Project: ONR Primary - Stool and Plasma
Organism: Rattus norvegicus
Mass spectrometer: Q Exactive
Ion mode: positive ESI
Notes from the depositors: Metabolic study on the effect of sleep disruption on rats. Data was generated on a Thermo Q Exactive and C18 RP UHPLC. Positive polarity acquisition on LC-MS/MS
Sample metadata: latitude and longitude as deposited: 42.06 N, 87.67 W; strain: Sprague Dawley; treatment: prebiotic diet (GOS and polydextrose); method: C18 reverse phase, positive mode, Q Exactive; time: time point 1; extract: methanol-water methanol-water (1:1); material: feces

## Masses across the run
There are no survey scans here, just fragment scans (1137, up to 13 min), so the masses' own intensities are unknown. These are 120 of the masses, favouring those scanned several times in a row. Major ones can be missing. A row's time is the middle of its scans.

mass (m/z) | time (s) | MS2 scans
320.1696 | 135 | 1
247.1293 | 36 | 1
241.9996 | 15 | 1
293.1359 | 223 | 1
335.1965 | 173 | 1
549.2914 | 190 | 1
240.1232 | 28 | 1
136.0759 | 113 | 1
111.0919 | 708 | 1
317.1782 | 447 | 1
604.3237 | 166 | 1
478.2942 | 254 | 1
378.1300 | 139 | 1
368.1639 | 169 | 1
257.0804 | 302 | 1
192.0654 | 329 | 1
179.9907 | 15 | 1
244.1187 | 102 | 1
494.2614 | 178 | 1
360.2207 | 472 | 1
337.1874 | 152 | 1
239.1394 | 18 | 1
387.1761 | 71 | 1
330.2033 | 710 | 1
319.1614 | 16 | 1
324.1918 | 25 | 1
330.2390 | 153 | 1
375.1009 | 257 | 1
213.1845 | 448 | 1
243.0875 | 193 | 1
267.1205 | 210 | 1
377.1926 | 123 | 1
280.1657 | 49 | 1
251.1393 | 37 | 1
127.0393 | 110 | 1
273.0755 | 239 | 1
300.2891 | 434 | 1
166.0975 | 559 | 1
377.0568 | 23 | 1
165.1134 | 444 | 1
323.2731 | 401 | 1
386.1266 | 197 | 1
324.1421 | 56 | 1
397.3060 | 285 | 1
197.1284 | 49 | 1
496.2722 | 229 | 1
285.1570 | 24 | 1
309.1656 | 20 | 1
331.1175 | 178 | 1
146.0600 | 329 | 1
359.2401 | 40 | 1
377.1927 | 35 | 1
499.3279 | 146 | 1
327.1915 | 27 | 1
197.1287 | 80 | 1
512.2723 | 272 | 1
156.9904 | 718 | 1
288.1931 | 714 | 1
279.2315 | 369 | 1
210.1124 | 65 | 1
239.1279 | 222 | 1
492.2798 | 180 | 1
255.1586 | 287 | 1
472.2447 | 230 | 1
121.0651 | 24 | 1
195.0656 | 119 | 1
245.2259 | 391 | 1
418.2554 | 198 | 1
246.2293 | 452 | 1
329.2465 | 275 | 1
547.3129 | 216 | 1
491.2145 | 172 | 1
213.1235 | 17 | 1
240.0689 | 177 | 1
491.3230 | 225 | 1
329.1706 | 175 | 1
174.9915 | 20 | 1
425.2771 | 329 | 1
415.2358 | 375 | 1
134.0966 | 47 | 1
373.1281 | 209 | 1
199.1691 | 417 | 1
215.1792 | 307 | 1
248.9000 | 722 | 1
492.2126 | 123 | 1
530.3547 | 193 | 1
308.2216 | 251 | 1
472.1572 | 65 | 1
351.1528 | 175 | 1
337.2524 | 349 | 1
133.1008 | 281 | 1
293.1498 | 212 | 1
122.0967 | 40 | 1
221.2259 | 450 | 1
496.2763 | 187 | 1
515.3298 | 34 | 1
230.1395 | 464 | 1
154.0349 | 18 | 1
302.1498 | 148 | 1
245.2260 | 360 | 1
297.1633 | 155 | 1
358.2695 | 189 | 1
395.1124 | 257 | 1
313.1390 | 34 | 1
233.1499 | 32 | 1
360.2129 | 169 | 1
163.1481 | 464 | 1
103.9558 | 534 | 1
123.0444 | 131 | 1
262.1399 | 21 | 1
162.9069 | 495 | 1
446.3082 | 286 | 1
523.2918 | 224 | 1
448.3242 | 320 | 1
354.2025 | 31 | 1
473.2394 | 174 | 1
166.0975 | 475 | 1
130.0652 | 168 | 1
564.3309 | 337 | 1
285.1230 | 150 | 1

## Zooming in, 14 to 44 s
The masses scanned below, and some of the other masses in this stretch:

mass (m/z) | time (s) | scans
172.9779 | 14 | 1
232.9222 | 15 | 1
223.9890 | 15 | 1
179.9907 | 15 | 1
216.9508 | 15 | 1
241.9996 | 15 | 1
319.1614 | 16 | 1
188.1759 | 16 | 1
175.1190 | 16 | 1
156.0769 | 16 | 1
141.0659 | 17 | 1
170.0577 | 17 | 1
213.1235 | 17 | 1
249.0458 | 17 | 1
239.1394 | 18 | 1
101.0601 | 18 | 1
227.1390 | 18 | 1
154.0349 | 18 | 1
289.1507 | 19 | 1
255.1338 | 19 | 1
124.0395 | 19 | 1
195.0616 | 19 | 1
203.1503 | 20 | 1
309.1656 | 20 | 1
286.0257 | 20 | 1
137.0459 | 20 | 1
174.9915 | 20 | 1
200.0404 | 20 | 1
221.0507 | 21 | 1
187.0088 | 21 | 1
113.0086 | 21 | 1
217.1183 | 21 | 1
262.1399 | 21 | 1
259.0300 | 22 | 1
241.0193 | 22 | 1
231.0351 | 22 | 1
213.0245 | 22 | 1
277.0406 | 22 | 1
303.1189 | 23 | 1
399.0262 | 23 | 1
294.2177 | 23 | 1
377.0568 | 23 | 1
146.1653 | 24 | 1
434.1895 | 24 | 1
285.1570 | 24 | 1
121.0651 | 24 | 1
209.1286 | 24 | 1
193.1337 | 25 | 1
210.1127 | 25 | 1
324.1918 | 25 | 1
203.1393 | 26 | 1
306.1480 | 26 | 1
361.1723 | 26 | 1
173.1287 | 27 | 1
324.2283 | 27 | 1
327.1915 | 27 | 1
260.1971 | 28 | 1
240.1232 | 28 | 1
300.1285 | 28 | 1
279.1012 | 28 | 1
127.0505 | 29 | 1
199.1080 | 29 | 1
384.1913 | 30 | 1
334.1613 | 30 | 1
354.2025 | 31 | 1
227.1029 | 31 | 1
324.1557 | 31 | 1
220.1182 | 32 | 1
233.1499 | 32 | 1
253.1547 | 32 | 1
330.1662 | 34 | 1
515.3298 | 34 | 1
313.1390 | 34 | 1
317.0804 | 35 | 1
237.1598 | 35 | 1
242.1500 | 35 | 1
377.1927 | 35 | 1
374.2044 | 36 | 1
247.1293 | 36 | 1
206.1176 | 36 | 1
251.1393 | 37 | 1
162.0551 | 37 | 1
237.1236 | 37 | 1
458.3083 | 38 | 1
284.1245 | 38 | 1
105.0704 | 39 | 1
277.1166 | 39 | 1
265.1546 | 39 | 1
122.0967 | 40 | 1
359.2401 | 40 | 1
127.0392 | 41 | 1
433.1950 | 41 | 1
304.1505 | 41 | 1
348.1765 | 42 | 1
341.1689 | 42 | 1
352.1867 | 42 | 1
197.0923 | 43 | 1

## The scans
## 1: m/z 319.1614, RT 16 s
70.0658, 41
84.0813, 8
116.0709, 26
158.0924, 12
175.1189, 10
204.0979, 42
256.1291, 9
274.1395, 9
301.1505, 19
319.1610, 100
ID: Ion C12H23N4O6+, likely [M+H]+ of C12H22N4O6; structure open.
Peaks:
  m/z 70.0658 C4H8N+
  m/z 84.0813 C5H10N+
  m/z 116.0709 C5H10NO2+
  m/z 158.0924 C6H12N3O2+ (loss of C6H11NO4)
  m/z 175.1189 C6H15N4O2+ (loss of C6H8O4)
  m/z 204.0979 C7H14N3O4+ (loss of C5H9NO2)
  m/z 256.1291 C11H18N3O4+ (loss of CH5NO2)
  m/z 274.1395 C11H20N3O5+ (loss of CH3NO)
  m/z 301.1505 C12H21N4O5+ (loss of H2O)
  m/z 319.1610 precursor
Chance of each structure for C12H22N4O6 [M+H]+:
  Imidazolone A, NC(CCCN=C1NC(=O)C(CC(O)C(O)CO)N1)C(=O)O 0.32
  NC1=NC(CC(O)C(O)CO)C(=O)N1CCCC(N)C(=O)O 0.09
  N=C1NC(=O)C(CC(O)C(O)CO)N1CCCC(N)C(=O)O 0.07
  CC1(O)NC(=NCCCC(N)C(=O)O)NC(C)(C(=O)O)C1O 0.04
  other 0.48

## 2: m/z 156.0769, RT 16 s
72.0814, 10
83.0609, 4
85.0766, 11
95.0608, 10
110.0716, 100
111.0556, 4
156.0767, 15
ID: Formula C6H9N3O2, ion [M+H]+. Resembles histidine (NC(Cc1cnc[nH]1)C(=O)O) but not peak for peak; possibly an isomer.
Peaks:
  m/z 83.0609 C4H7N2+ (loss of C2H3NO2)
  m/z 95.0608 C5H7N2+ (loss of CH3NO2)
  m/z 110.0716 C5H8N3+ (loss of CH2O2)
  m/z 156.0767 precursor

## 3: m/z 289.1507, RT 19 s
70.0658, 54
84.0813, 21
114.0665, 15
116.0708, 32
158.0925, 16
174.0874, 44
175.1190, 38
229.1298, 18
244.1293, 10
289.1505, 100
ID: Tentative composition C11H21N4O5+. Another ion of the same compound would help confirm this.
Peaks:
  m/z 70.0658 C4H8N+
  m/z 84.0813 C5H10N+
  m/z 114.0665 C4H8N3O+ (loss of C7H13NO4)
  m/z 116.0708 C5H10NO2+ (loss of C6H11N3O3)
  m/z 158.0925 C6H12N3O2+ (loss of C5H9NO3)
  m/z 174.0874 C6H12N3O3+ (loss of C5H9NO2)
  m/z 175.1190 C6H15N4O2+ (loss of C5H6O3)
  m/z 229.1298 C9H17N4O3+ (loss of C2H4O2)
  m/z 244.1293 C10H18N3O4+ (loss of CH3NO)
  m/z 289.1505 precursor

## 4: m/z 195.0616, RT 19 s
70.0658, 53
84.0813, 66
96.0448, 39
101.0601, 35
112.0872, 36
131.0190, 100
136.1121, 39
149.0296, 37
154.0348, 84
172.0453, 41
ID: Low-mass fragments fit 101.0601 C5H9O2+. No formula scored well. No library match.

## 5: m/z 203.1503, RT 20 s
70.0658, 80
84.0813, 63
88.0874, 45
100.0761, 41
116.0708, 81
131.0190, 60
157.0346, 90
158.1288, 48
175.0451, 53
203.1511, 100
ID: Ion C8H19N4O2+, likely [M+H]+ of C8H18N4O2; structure open.
Peaks:
  m/z 70.0658 C4H8N+ (loss of C4H11N3O2)
  m/z 84.0813 C5H10N+ (loss of C3H9N3O2)
  m/z 88.0874 C3H10N3+ (loss of C5H9NO2)
  m/z 100.0761 C5H10NO+ (loss of C3H9N3O)
  m/z 116.0708 C5H10NO2+ (loss of C3H9N3)
  m/z 158.1288 C7H16N3O+ (loss of CH3NO)
  m/z 203.1511 precursor
Chance of each structure for C8H18N4O2 [M+H]+:
  Symmetric dimethylarginine, CN=C(NC)NCCCC(N)C(=O)O 0.34
  other 0.66

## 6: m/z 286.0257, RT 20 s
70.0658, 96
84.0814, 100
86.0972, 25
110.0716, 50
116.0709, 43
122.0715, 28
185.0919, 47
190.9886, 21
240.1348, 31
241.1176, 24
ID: Low-mass fragments fit 122.0715 C6H8N3+, 84.0814 C5H10N+, 70.0658 C4H8N+. Often a marker: 84.0814 (lysine or pipecolate immonium), 70.0658 (proline immonium); isomers are possible. No formula scored well. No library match.

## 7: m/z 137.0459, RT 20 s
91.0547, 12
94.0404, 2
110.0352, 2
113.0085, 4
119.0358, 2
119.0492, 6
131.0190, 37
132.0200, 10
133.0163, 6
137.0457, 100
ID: Ion C5H5N4O+, likely [M+H]+ of C5H4N4O; structure open.

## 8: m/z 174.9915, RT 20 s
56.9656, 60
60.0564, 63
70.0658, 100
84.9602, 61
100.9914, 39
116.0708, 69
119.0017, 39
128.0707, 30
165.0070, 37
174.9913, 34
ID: Probably not a sample metabolite as such: calcium adduct ion, CaC4H7O5+.

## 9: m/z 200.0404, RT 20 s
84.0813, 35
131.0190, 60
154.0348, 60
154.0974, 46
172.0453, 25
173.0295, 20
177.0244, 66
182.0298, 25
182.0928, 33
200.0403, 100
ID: Comes out with scan 2, and together they fit one molecule, C6H9N3O2, as [M+H]+ there and [M+2Na-H]+ here. Without that clue: Mass differences fit H2O to 182.0298, HCN to 173.0295, CO to 172.0453, CH2O2 to 154.0348. No formula scored well. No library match.

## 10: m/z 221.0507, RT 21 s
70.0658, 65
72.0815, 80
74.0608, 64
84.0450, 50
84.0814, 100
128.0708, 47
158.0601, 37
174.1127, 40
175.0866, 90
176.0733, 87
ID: No formula scored well. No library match.

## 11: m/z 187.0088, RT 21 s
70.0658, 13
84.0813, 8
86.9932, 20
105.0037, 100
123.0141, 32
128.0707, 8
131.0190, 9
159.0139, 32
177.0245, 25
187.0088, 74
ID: Mass differences fit CO to 159.0139. No formula scored well. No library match.

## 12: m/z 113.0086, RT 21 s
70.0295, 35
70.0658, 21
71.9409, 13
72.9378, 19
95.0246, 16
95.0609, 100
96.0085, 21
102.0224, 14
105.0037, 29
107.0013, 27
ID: Probably not a sample metabolite as such: magnesium adduct ion, MgC3H5O3+.

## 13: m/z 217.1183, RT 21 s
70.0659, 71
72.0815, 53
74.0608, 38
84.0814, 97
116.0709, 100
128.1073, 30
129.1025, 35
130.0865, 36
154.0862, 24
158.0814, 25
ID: Ion C9H17N2O4+, likely [M+H]+ of C9H16N2O4; structure open. Class: Carboxylic acids and derivatives.
Peaks:
  m/z 70.0659 C4H8N+ (loss of C5H9NO4)
  m/z 72.0815 C4H10N+ (loss of C5H7NO4)
  m/z 74.0608 C3H8NO+ (loss of C6H9NO3)
  m/z 84.0814 C5H10N+ (loss of C4H7NO4)
  m/z 116.0709 C5H10NO2+ (loss of C4H7NO2)
  m/z 128.1073 C7H14NO+ (loss of C2H3NO3)
  m/z 129.1025 C6H13N2O+ (loss of C3H4O3)
  m/z 130.0865 C6H12NO2+ (loss of C3H5NO2)
  m/z 154.0862 C8H12NO2+ (loss of CH5NO2)
  m/z 158.0814 C7H12NO3+ (loss of C2H5NO)
Chance of each structure for C9H16N2O4 [M+H]+:
  H-thr-pro-oh, CC(O)C(N)C(=O)N1CCCC1C(=O)O 0.43
  other 0.57

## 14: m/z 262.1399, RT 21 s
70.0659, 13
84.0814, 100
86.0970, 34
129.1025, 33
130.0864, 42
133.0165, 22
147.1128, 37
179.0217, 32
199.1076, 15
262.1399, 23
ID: [M+H]+ of C10H19N3O5; a weak lead is Alpha-Aspartyl-lysine, NCCCCC(NC(=O)C(N)CC(=O)O)C(=O)O or something close to it. Class: Carboxylic acids and derivatives.
Peaks:
  m/z 70.0659 C4H8N+ (loss of C6H12N2O5)
  m/z 84.0814 C5H10N+ (loss of C5H10N2O5)
  m/z 86.0970 C5H12N+ (loss of C5H8N2O5)
  m/z 129.1025 C6H13N2O+ (loss of C4H7NO4)
  m/z 130.0864 C6H12NO2+ (loss of C4H8N2O3)
  m/z 147.1128 C6H15N2O2+ (loss of C4H5NO3)
  m/z 199.1076 C9H15N2O3+ (loss of CH5NO2)
  m/z 262.1399 precursor
Chance of each structure for C10H19N3O5 [M+H]+:
  Alpha-Aspartyl-lysine, NCCCCC(NC(=O)C(N)CC(=O)O)C(=O)O 0.33
  H-Lys-Asp-OH, NCCCCC(N)C(=O)NC(CC(=O)O)C(=O)O 0.05
  other 0.62

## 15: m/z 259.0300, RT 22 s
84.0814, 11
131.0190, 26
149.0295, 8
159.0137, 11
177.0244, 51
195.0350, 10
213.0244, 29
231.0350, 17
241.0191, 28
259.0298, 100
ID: Mass differences fit H2O to 241.0191, CO to 231.0350, CH2O2 to 213.0244. Candidate ion formulas, none certain: C10H12ClN2O2S+ 0.86; C9H12N2O3PS+ 0.14. If right, neutral C10H11ClN2O2S, [M+H]+. If C10H12ClN2O2S+: assigned product ions: 241.0191 C10H10ClN2OS+, 231.0350 C9H12ClN2OS+, 213.0244 C9H10ClN2S+, 177.0244 C6H10ClN2S+, 84.0814 C5H10N+. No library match.

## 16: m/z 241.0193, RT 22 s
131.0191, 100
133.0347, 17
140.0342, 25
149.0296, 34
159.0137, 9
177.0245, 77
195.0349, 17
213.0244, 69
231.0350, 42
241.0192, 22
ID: Mass differences fit CO to 213.0244. No formula scored well. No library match.

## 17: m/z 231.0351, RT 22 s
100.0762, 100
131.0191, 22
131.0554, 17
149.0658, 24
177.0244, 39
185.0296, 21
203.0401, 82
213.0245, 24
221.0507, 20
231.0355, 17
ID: Mass differences fit H2O to 213.0245, CO to 203.0401. Candidate ion formulas, none certain: C9H12ClN2OS+ 0.54; C8H12N2O2PS+ 0.14. If right, neutral C9H11ClN2OS, [M+H]+. If C9H12ClN2OS+: fragment formulas: 213.0245 C9H10ClN2S+, 203.0401 C8H12ClN2S+, 177.0244 C6H10ClN2S+, 100.0762 C5H10NO+. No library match.

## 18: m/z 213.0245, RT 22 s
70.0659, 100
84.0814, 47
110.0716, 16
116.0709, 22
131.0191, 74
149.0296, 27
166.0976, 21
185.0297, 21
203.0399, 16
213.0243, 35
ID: Mass differences fit CO to 185.0297. No formula scored well. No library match.

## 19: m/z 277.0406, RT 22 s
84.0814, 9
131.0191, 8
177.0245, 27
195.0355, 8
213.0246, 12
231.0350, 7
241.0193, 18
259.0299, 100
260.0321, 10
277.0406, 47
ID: Mass differences fit H2O to 259.0299, 2 H2O to 241.0193, CH2O2 + H2O to 213.0246. Candidate ion formulas, none certain: C10H14ClN2O3S+ 0.12; C9H14N2O4PS+ 0.12. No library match.

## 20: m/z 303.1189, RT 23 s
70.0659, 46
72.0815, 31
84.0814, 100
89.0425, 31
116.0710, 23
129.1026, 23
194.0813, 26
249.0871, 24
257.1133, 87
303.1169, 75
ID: Mass differences fit CH2O2 to 257.1133, 3 H2O to 249.0871. Candidate ion formulas, none certain: C12H19N2O7+ 0.86. If right, neutral C12H18N2O7, [M+H]+. If C12H19N2O7+: fragments: 257.1133 C11H17N2O5+, 249.0871 C12H13N2O4+, 194.0813 C10H12NO3+, 129.1026 C6H13N2O+, 116.0710 C5H10NO2+, 84.0814 C5H10N+, 72.0815 C4H10N+, 70.0659 C4H8N+. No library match.

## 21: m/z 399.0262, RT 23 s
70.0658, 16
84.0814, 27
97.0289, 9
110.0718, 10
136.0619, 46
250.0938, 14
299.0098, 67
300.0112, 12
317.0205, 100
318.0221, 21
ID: Low-mass fragments fit 97.0289 C5H5O2+, 84.0814 C5H10N+, 70.0658 C4H8N+. Often a marker: 84.0814 (lysine or pipecolate immonium), 70.0658 (proline immonium); isomers are possible. No formula scored well. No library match.

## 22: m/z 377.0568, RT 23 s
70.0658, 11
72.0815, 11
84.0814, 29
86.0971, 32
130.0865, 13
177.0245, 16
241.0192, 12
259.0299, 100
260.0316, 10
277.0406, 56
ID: Low-mass fragments fit 130.0865 C6H12NO2+, 86.0971 C5H12N+, 84.0814 C5H10N+, 72.0815 C4H10N+, 70.0658 C4H8N+. Often a marker: 86.0971 (leucine or isoleucine immonium), 84.0814 (lysine or pipecolate immonium); isomers are possible. No formula scored well. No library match.

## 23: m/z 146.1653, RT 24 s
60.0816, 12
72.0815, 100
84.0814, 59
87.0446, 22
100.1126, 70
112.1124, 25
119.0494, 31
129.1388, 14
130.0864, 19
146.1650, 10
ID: [M+H]+ of C7H19N3, probably spermidine, NCCCCNCCCN. Class: Organonitrogen compounds.
Peaks:
  m/z 60.0816 C3H10N+ (loss of C4H10N2)
  m/z 72.0815 C4H10N+ (loss of C3H10N2)
  m/z 100.1126 C6H14N+ (loss of CH6N2)
  m/z 129.1388 C7H17N2+ (loss of NH3)
  m/z 146.1650 precursor
Chance of each structure for C7H19N3 [M+H]+:
  spermidine, NCCCCNCCCN 0.88
  other 0.12

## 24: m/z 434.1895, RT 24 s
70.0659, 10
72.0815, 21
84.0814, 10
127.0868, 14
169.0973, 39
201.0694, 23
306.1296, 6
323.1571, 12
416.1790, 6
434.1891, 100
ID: Ion C17H32N5O4S2+, likely [M+H]+ of C17H31N5O4S2; structure open.
Peaks:
  m/z 70.0659 C4H8N+
  m/z 72.0815 C4H10N+
  m/z 84.0814 C5H10N+
  m/z 127.0868 C6H11N2O+
  m/z 169.0973 C8H13N2O2+
  m/z 306.1296 C12H24N3O2S2+ (loss of C5H8N2O2)
  m/z 323.1571 C12H27N4O2S2+ (loss of C5H5NO2)
  m/z 416.1790 C17H30N5O3S2+ (loss of H2O)
  m/z 434.1891 precursor

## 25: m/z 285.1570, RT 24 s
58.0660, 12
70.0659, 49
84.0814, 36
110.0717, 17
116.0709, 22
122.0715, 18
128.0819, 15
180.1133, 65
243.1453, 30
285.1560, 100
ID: Ion C12H21N4O4+, likely [M+H]+ of C12H20N4O4; structure open.
Peaks:
  m/z 58.0660 C3H8N+
  m/z 70.0659 C4H8N+
  m/z 84.0814 C5H10N+
  m/z 110.0717 C5H8N3+ (loss of C7H13NO4)
  m/z 116.0709 C5H10NO2+ (loss of C7H11N3O2)
  m/z 122.0715 C6H8N3+ (loss of C6H13NO4)
  m/z 128.0819 C5H10N3O+ (loss of C7H11NO3)
  m/z 180.1133 C9H14N3O+ (loss of C3H7NO3)
  m/z 243.1453 C10H19N4O3+ (loss of C2H2O)
  m/z 285.1560 precursor
Chance of each structure for C12H20N4O4 [M+H]+:
  CC(=O)NC(CCCN=C1NC(=O)C(C)N1C)C(=O)O (in silico) 0.13
  other 0.87

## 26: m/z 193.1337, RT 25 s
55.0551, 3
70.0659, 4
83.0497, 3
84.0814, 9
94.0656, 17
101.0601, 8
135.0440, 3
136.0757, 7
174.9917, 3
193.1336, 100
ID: Low-mass fragments fit 94.0656 C6H8N+, 84.0814 C5H10N+, 83.0497 C5H7O+, 70.0659 C4H8N+, 55.0551 C4H7+. Often a marker: 84.0814 (lysine or pipecolate immonium), 70.0659 (proline immonium); isomers are possible. No formula scored well. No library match.

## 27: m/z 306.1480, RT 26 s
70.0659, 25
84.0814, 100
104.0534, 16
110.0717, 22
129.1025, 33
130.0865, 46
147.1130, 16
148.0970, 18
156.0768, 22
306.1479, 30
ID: Ion C12H24N3O4S+, likely [M+H]+ of C12H23N3O4S; structure open.
Peaks:
  m/z 70.0659 C4H8N+
  m/z 84.0814 C5H10N+
  m/z 104.0534 C4H10NS+
  m/z 110.0717 C5H8N3+ (loss of C7H16O4S)
  m/z 129.1025 C6H13N2O+ (loss of C6H11NO3S)
  m/z 130.0865 C6H12NO2+ (loss of C6H12N2O2S)
  m/z 147.1130 C6H15N2O2+ (loss of C6H9NO2S)
  m/z 148.0970 C6H14NO3+ (loss of C6H10N2OS)
  m/z 156.0768 C6H10N3O2+ (loss of C6H14O2S)
  m/z 306.1479 precursor
Chance of each structure for C12H23N3O4S [M+H]+:
  CSCCC(NC=O)C(=O)NC(CCCCN)C(=O)O (in silico) 0.19
  CC(=O)NC(CCS)C(=O)NC(CCCCN)C(=O)O 0.04
  other 0.77

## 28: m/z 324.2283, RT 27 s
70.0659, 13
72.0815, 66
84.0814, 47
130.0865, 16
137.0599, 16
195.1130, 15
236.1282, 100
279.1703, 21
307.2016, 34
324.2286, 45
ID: Ion C17H30N3O3+, likely [M+H]+ of C17H29N3O3; structure open.
Peaks:
  m/z 70.0659 C4H8N+
  m/z 72.0815 C4H10N+
  m/z 84.0814 C5H10N+
  m/z 130.0865 C6H12NO2+ (loss of C11H18N2O)
  m/z 137.0599 C8H9O2+ (loss of C9H21N3O)
  m/z 195.1130 C10H15N2O2+ (loss of C7H15NO)
  m/z 236.1282 C13H18NO3+ (loss of C4H12N2)
  m/z 279.1703 C15H23N2O3+ (loss of C2H7N)
  m/z 307.2016 C17H27N2O3+ (loss of NH3)
  m/z 324.2286 precursor
Chance of each structure for C17H29N3O3 [M+H]+:
  COc1cc(CCC(=O)NCCCNCCCCN)ccc1O (in silico) 0.19
  COc1cc(CCC(=O)NCCCCNCCCN)ccc1O (in silico) 0.03
  other 0.78

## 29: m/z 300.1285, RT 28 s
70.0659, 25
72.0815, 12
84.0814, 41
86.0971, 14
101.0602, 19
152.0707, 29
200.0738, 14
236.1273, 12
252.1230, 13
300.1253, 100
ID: Candidate ion formulas, none certain: C10H22NO9+ 0.52. If C10H22NO9+: assigned product ions: 152.0707 C8H10NO2+, 101.0602 C5H9O2+. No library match.

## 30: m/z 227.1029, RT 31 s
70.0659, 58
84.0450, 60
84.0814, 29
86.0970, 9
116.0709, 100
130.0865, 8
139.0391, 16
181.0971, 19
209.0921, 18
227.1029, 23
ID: Ion C10H15N2O4+, likely [M+H]+ of C10H14N2O4; structure open.
Peaks:
  m/z 70.0659 C4H8N+ (loss of C6H7NO4)
  m/z 84.0450 C4H6NO+ (loss of C6H9NO3)
  m/z 84.0814 C5H10N+ (loss of C5H5NO4)
  m/z 86.0970 C5H12N+ (loss of C5H3NO4)
  m/z 116.0709 C5H10NO2+ (loss of C5H5NO2)
  m/z 130.0865 C6H12NO2+ (loss of C4H3NO2)
  m/z 139.0391 C7H7O3+ (loss of C3H8N2O)
  m/z 181.0971 C9H13N2O2+ (loss of CH2O2)
  m/z 209.0921 C10H13N2O3+ (loss of H2O)
  m/z 227.1029 precursor

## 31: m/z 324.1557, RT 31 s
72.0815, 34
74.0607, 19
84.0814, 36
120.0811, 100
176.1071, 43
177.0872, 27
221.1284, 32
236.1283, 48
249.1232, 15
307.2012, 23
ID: Ion C15H22N3O5+, likely [M+H]+ of C15H21N3O5; structure open.
Peaks:
  m/z 72.0815 C4H10N+
  m/z 74.0607 C3H8NO+
  m/z 84.0814 C5H10N+
  m/z 120.0811 C8H10N+
  m/z 176.1071 C11H14NO+ (loss of C4H8N2O4)
  m/z 177.0872 C6H13N2O4+ (loss of C9H9NO)
  m/z 221.1284 C12H17N2O2+ (loss of C3H5NO3)
  m/z 236.1283 C13H18NO3+ (loss of C2H4N2O2)
  m/z 249.1232 C13H17N2O3+ (loss of C2H5NO2)
Chance of each structure for C15H21N3O5 [M+H]+:
  Phe-Thr-Gly, CC(O)C(NC(=O)C(N)Cc1ccccc1)C(=O)NCC(=O)O 0.53
  other 0.47

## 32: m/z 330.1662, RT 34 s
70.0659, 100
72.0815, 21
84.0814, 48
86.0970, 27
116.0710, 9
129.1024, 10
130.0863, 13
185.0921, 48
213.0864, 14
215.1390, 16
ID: Ion C14H24N3O6+, likely [M+H]+ of C14H23N3O6; structure open.
Peaks:
  m/z 70.0659 C4H8N+
  m/z 72.0815 C4H10N+
  m/z 84.0814 C5H10N+
  m/z 86.0970 C5H12N+
  m/z 116.0710 C5H10NO2+
  m/z 129.1024 C6H13N2O+
  m/z 130.0863 C6H12NO2+
  m/z 185.0921 C8H13N2O3+ (loss of C6H11NO3)
  m/z 215.1390 C10H19N2O3+ (loss of C4H5NO3)

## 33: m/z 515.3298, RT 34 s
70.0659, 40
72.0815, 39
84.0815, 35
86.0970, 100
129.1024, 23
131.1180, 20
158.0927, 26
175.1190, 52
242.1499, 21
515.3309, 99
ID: Tentative composition C22H43N8O6+.
Peaks:
  m/z 70.0659 C4H8N+
  m/z 72.0815 C4H10N+
  m/z 84.0815 C5H10N+
  m/z 86.0970 C5H12N+
  m/z 129.1024 C6H13N2O+
  m/z 131.1180 C6H15N2O+
  m/z 158.0927 C6H12N3O2+
  m/z 175.1190 C6H15N4O2+
  m/z 242.1499 C11H20N3O3+
  m/z 515.3309 precursor

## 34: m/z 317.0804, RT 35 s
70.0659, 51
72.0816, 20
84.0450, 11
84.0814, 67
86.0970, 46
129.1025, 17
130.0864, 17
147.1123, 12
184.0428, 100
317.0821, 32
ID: Low-mass fragments fit 130.0864 C6H12NO2+, 129.1025 C6H13N2O+, 86.0970 C5H12N+, 84.0814 C5H10N+, 84.0450 C4H6NO+, 72.0816 C4H10N+, 70.0659 C4H8N+. Often a marker: 86.0970 (leucine or isoleucine immonium), 84.0814 (lysine or pipecolate immonium), 70.0659 (proline immonium); isomers are possible. Candidate ion formulas, none certain: C12H17N2O6S+ 0.27. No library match.

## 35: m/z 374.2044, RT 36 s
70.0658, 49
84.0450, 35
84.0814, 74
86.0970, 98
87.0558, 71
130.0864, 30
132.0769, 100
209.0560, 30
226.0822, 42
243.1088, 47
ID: Ion C15H28N5O6+, likely [M+H]+ of C15H27N5O6; structure open.
Peaks:
  m/z 70.0658 C4H8N+
  m/z 84.0450 C4H6NO+
  m/z 84.0814 C5H10N+
  m/z 86.0970 C5H12N+
  m/z 87.0558 C3H7N2O+
  m/z 130.0864 C6H12NO2+
  m/z 132.0769 C4H10N3O2+
  m/z 226.0822 C9H12N3O4+ (loss of C6H16N2O2)
  m/z 243.1088 C9H15N4O4+ (loss of C6H13NO2)
Chance of each structure for C15H27N5O6 [M+H]+:
  Asn-Gln-Ile, CCC(C)C(NC(=O)C(CCC(N)=O)NC(=O)C(N)CC(N)=O)C(=O)O 0.09
  Asn-Gln-Leu, CC(C)CC(NC(=O)C(CCC(N)=O)NC(=O)C(N)CC(N)=O)C(=O)O 0.07
  other 0.84

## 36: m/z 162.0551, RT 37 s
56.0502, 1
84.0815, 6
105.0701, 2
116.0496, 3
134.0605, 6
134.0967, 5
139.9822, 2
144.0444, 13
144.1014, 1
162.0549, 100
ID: The ion is C9H8NO2+.
Peaks:
  m/z 116.0496 C8H6N+ (loss of CH2O2)
  m/z 134.0605 C8H8NO+ (loss of CO)
  m/z 144.0444 C9H6NO+ (loss of H2O)
  m/z 162.0549 precursor

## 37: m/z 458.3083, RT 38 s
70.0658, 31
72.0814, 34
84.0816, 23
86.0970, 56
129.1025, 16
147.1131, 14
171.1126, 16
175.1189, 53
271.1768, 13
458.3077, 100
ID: Ion C20H40N7O5+, likely [M+H]+ of C20H39N7O5; structure open.
Peaks:
  m/z 70.0658 C4H8N+
  m/z 72.0814 C4H10N+
  m/z 84.0816 C5H10N+
  m/z 86.0970 C5H12N+
  m/z 129.1025 C6H13N2O+
  m/z 147.1131 C6H15N2O2+
  m/z 171.1126 C8H15N2O2+
  m/z 175.1189 C6H15N4O2+
  m/z 271.1768 C12H23N4O3+ (loss of C8H17N3O2)
  m/z 458.3077 precursor

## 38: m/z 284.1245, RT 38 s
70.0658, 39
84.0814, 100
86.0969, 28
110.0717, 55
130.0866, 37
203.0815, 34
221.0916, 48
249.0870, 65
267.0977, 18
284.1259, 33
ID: The ion is C12H18N3O5+.
Peaks:
  m/z 70.0658 C4H8N+
  m/z 84.0814 C5H10N+
  m/z 86.0969 C5H12N+ (loss of C7H6N2O5)
  m/z 110.0717 C5H8N3+ (loss of C7H10O5)
  m/z 130.0866 C6H12NO2+ (loss of C6H6N2O3)
  m/z 203.0815 C11H11N2O2+
  m/z 221.0916 C11H13N2O3+ (loss of CH5NO2)
  m/z 249.0870 C12H13N2O4+ (loss of H2O + NH3)
  m/z 267.0977 C12H15N2O5+ (loss of NH3)
  m/z 284.1259 precursor

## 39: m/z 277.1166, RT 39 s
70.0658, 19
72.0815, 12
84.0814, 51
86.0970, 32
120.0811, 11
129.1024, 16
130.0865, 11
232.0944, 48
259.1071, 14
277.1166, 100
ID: Ion C12H18N2NaO4+, likely [M+Na]+ of C12H18N2O4; structure open. This scan alone may not settle the call.
Peaks:
  m/z 70.0658 C4H8N+
  m/z 72.0815 C4H10N+
  m/z 84.0814 C5H10N+ (loss of C7H8NNaO4)
  m/z 86.0970 C5H12N+ (loss of C7H6NNaO4)
  m/z 120.0811 C8H10N+ (loss of C4H8NNaO4)
  m/z 129.1024 C6H13N2O+ (loss of C6H5NaO3)
  m/z 130.0865 C6H12NO2+ (loss of C6H6NNaO2)
  m/z 232.0944 C11H15NNaO3+ (loss of CH3NO)
  m/z 277.1166 precursor

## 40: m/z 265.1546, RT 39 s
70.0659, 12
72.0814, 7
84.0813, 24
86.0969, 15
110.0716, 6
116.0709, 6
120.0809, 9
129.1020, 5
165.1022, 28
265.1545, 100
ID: Ion C14H21N2O3+, likely [M+H]+ of C14H20N2O3; structure open.
Peaks:
  m/z 70.0659 C4H8N+ (loss of C10H13NO3)
  m/z 72.0814 C4H10N+ (loss of C10H11NO3)
  m/z 84.0813 C5H10N+ (loss of C9H11NO3)
  m/z 86.0969 C5H12N+ (loss of C9H9NO3)
  m/z 116.0709 C5H10NO2+ (loss of C9H11NO)
  m/z 120.0809 C8H10N+ (loss of C6H11NO3)
  m/z 129.1020 C6H13N2O+ (loss of C8H8O2)
  m/z 165.1022 C9H13N2O+ (loss of C5H8O2)
  m/z 265.1545 precursor

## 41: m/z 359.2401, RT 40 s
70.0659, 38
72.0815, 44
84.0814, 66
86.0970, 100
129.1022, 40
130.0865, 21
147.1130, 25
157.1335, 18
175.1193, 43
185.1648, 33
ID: Ion C15H31N6O4+, likely [M+H]+ of C15H30N6O4; structure open. Class: Polypeptides.
Peaks:
  m/z 70.0659 C4H8N+
  m/z 72.0815 C4H10N+
  m/z 84.0814 C5H10N+
  m/z 86.0970 C5H12N+
  m/z 129.1022 C6H13N2O+
  m/z 130.0865 C6H12NO2+
  m/z 147.1130 C6H15N2O2+
  m/z 157.1335 C8H17N2O+
  m/z 175.1193 C6H15N4O2+ (loss of C9H16N2O2)
  m/z 185.1648 C10H21N2O+ (loss of C5H10N4O3)
Chance of each structure for C15H30N6O4 [M+H]+:
  leucylalanylarginine, CC(C)CC(N)C(=O)NC(C)C(=O)NC(CCCN=C(N)N)C(=O)O 0.06
  alanylleucylarginine, CC(C)CC(NC(=O)C(C)N)C(=O)NC(CCCN=C(N)N)C(=O)O 0.05
  other 0.89

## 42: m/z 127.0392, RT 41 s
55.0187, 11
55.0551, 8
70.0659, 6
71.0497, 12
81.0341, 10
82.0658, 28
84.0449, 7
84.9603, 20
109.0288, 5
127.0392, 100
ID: Mass differences fit H2O to 109.0288, CH2O2 to 81.0341. Low-mass fragments fit 109.0288 C6H5O2+, 81.0341 C5H5O+, 71.0497 C4H7O+, 55.0551 C4H7+, 55.0187 C3H3O+. No formula scored well. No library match.

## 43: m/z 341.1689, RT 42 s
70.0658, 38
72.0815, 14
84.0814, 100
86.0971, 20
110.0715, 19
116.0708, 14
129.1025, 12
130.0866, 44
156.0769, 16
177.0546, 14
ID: Low-mass fragments fit 156.0769 C6H10N3O2+, 130.0866 C6H12NO2+, 129.1025 C6H13N2O+, 116.0708 C5H10NO2+, 110.0715 C5H8N3+, 86.0971 C5H12N+, 84.0814 C5H10N+, 72.0815 C4H10N+, 70.0658 C4H8N+. Often a marker: 110.0715 (histidine immonium), 86.0971 (leucine or isoleucine immonium), 84.0814 (lysine or pipecolate immonium); isomers are possible. No formula scored well. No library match.

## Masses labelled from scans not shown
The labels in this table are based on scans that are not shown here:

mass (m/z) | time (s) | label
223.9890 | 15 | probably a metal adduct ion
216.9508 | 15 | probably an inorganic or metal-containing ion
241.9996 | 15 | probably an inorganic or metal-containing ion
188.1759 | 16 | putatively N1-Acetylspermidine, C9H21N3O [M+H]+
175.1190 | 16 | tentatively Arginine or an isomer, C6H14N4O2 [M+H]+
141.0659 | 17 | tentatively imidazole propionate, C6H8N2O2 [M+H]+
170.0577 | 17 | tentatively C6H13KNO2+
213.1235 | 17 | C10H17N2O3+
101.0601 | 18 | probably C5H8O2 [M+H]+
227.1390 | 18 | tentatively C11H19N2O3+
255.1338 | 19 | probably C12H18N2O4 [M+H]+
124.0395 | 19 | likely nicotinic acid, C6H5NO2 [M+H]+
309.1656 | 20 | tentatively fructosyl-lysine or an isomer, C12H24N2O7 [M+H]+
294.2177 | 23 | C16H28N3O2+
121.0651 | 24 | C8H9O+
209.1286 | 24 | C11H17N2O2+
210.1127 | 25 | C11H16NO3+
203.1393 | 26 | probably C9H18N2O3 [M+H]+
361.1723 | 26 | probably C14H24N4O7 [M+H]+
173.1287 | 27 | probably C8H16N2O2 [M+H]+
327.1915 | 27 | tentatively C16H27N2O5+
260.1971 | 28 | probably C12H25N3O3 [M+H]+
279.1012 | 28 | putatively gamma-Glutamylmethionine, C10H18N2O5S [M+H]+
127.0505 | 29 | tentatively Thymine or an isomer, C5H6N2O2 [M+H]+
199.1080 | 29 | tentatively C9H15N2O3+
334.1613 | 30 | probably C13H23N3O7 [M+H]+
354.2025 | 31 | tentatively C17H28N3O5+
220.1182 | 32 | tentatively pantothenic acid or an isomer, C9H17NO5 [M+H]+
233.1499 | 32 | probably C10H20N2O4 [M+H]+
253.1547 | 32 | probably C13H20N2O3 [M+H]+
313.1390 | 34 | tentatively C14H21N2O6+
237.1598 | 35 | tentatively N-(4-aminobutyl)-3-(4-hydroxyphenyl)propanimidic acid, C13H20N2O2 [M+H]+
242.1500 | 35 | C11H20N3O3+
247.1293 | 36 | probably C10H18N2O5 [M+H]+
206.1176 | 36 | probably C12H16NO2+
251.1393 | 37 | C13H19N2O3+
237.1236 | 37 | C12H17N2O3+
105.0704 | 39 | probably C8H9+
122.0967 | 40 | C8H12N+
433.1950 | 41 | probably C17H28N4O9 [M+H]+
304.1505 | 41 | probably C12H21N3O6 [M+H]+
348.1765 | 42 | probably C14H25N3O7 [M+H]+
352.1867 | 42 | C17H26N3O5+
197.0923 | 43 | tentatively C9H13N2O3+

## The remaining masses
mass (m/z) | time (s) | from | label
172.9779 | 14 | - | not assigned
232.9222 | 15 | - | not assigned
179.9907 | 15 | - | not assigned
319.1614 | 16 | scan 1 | probably C12H22N4O6 [M+H]+
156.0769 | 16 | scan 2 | tentatively histidine or an isomer, C6H9N3O2 [M+H]+
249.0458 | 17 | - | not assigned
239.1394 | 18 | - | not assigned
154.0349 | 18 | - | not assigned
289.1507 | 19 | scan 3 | tentatively C11H21N4O5+
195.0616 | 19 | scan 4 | not assigned
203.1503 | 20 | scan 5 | probably C8H18N4O2 [M+H]+
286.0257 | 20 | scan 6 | not assigned
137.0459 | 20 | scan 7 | probably C5H4N4O [M+H]+
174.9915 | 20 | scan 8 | probably a calcium adduct ion
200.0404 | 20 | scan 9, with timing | probably [M+2Na-H]+ of the molecule that gives 156.0769 (tentatively histidine or an isomer)
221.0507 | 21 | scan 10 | not assigned
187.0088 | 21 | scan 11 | not assigned
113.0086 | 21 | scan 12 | probably a magnesium adduct ion
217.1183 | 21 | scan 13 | probably C9H16N2O4 [M+H]+
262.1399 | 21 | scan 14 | tentatively Alpha-Aspartyl-lysine or an isomer, C10H19N3O5 [M+H]+
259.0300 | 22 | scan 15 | not assigned
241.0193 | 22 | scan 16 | not assigned
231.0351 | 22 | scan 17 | not assigned
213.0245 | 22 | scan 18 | not assigned
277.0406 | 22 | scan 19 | not assigned
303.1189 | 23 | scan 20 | not assigned
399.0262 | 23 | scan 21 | not assigned
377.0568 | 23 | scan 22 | not assigned
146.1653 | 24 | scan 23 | likely spermidine, C7H19N3 [M+H]+
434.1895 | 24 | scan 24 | probably C17H31N5O4S2 [M+H]+
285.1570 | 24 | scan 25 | probably C12H20N4O4 [M+H]+
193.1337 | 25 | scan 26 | not assigned
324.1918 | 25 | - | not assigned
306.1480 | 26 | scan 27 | probably C12H23N3O4S [M+H]+
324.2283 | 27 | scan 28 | probably C17H29N3O3 [M+H]+
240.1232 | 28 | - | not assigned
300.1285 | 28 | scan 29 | not assigned
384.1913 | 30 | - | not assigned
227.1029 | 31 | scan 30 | probably C10H14N2O4 [M+H]+
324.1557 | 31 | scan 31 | probably C15H21N3O5 [M+H]+
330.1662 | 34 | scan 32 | probably C14H23N3O6 [M+H]+
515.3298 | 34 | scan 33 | tentatively C22H43N8O6+
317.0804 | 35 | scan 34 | not assigned
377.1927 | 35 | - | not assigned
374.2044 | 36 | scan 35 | probably C15H27N5O6 [M+H]+
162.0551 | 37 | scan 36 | C9H8NO2+
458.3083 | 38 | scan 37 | probably C20H39N7O5 [M+H]+
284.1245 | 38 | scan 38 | C12H18N3O5+
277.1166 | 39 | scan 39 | probably C12H18N2O4 [M+Na]+
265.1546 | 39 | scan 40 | probably C14H20N2O3 [M+H]+
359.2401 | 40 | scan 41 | probably C15H30N6O4 [M+H]+
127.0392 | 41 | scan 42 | not assigned
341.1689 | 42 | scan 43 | not assigned

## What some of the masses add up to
- At 16 s, 2 masses probably come from one molecule, tentatively histidine or an isomer (C6H9N3O2): 156.0769 [M+H]+ and 200.0404 [M+2Na-H]+.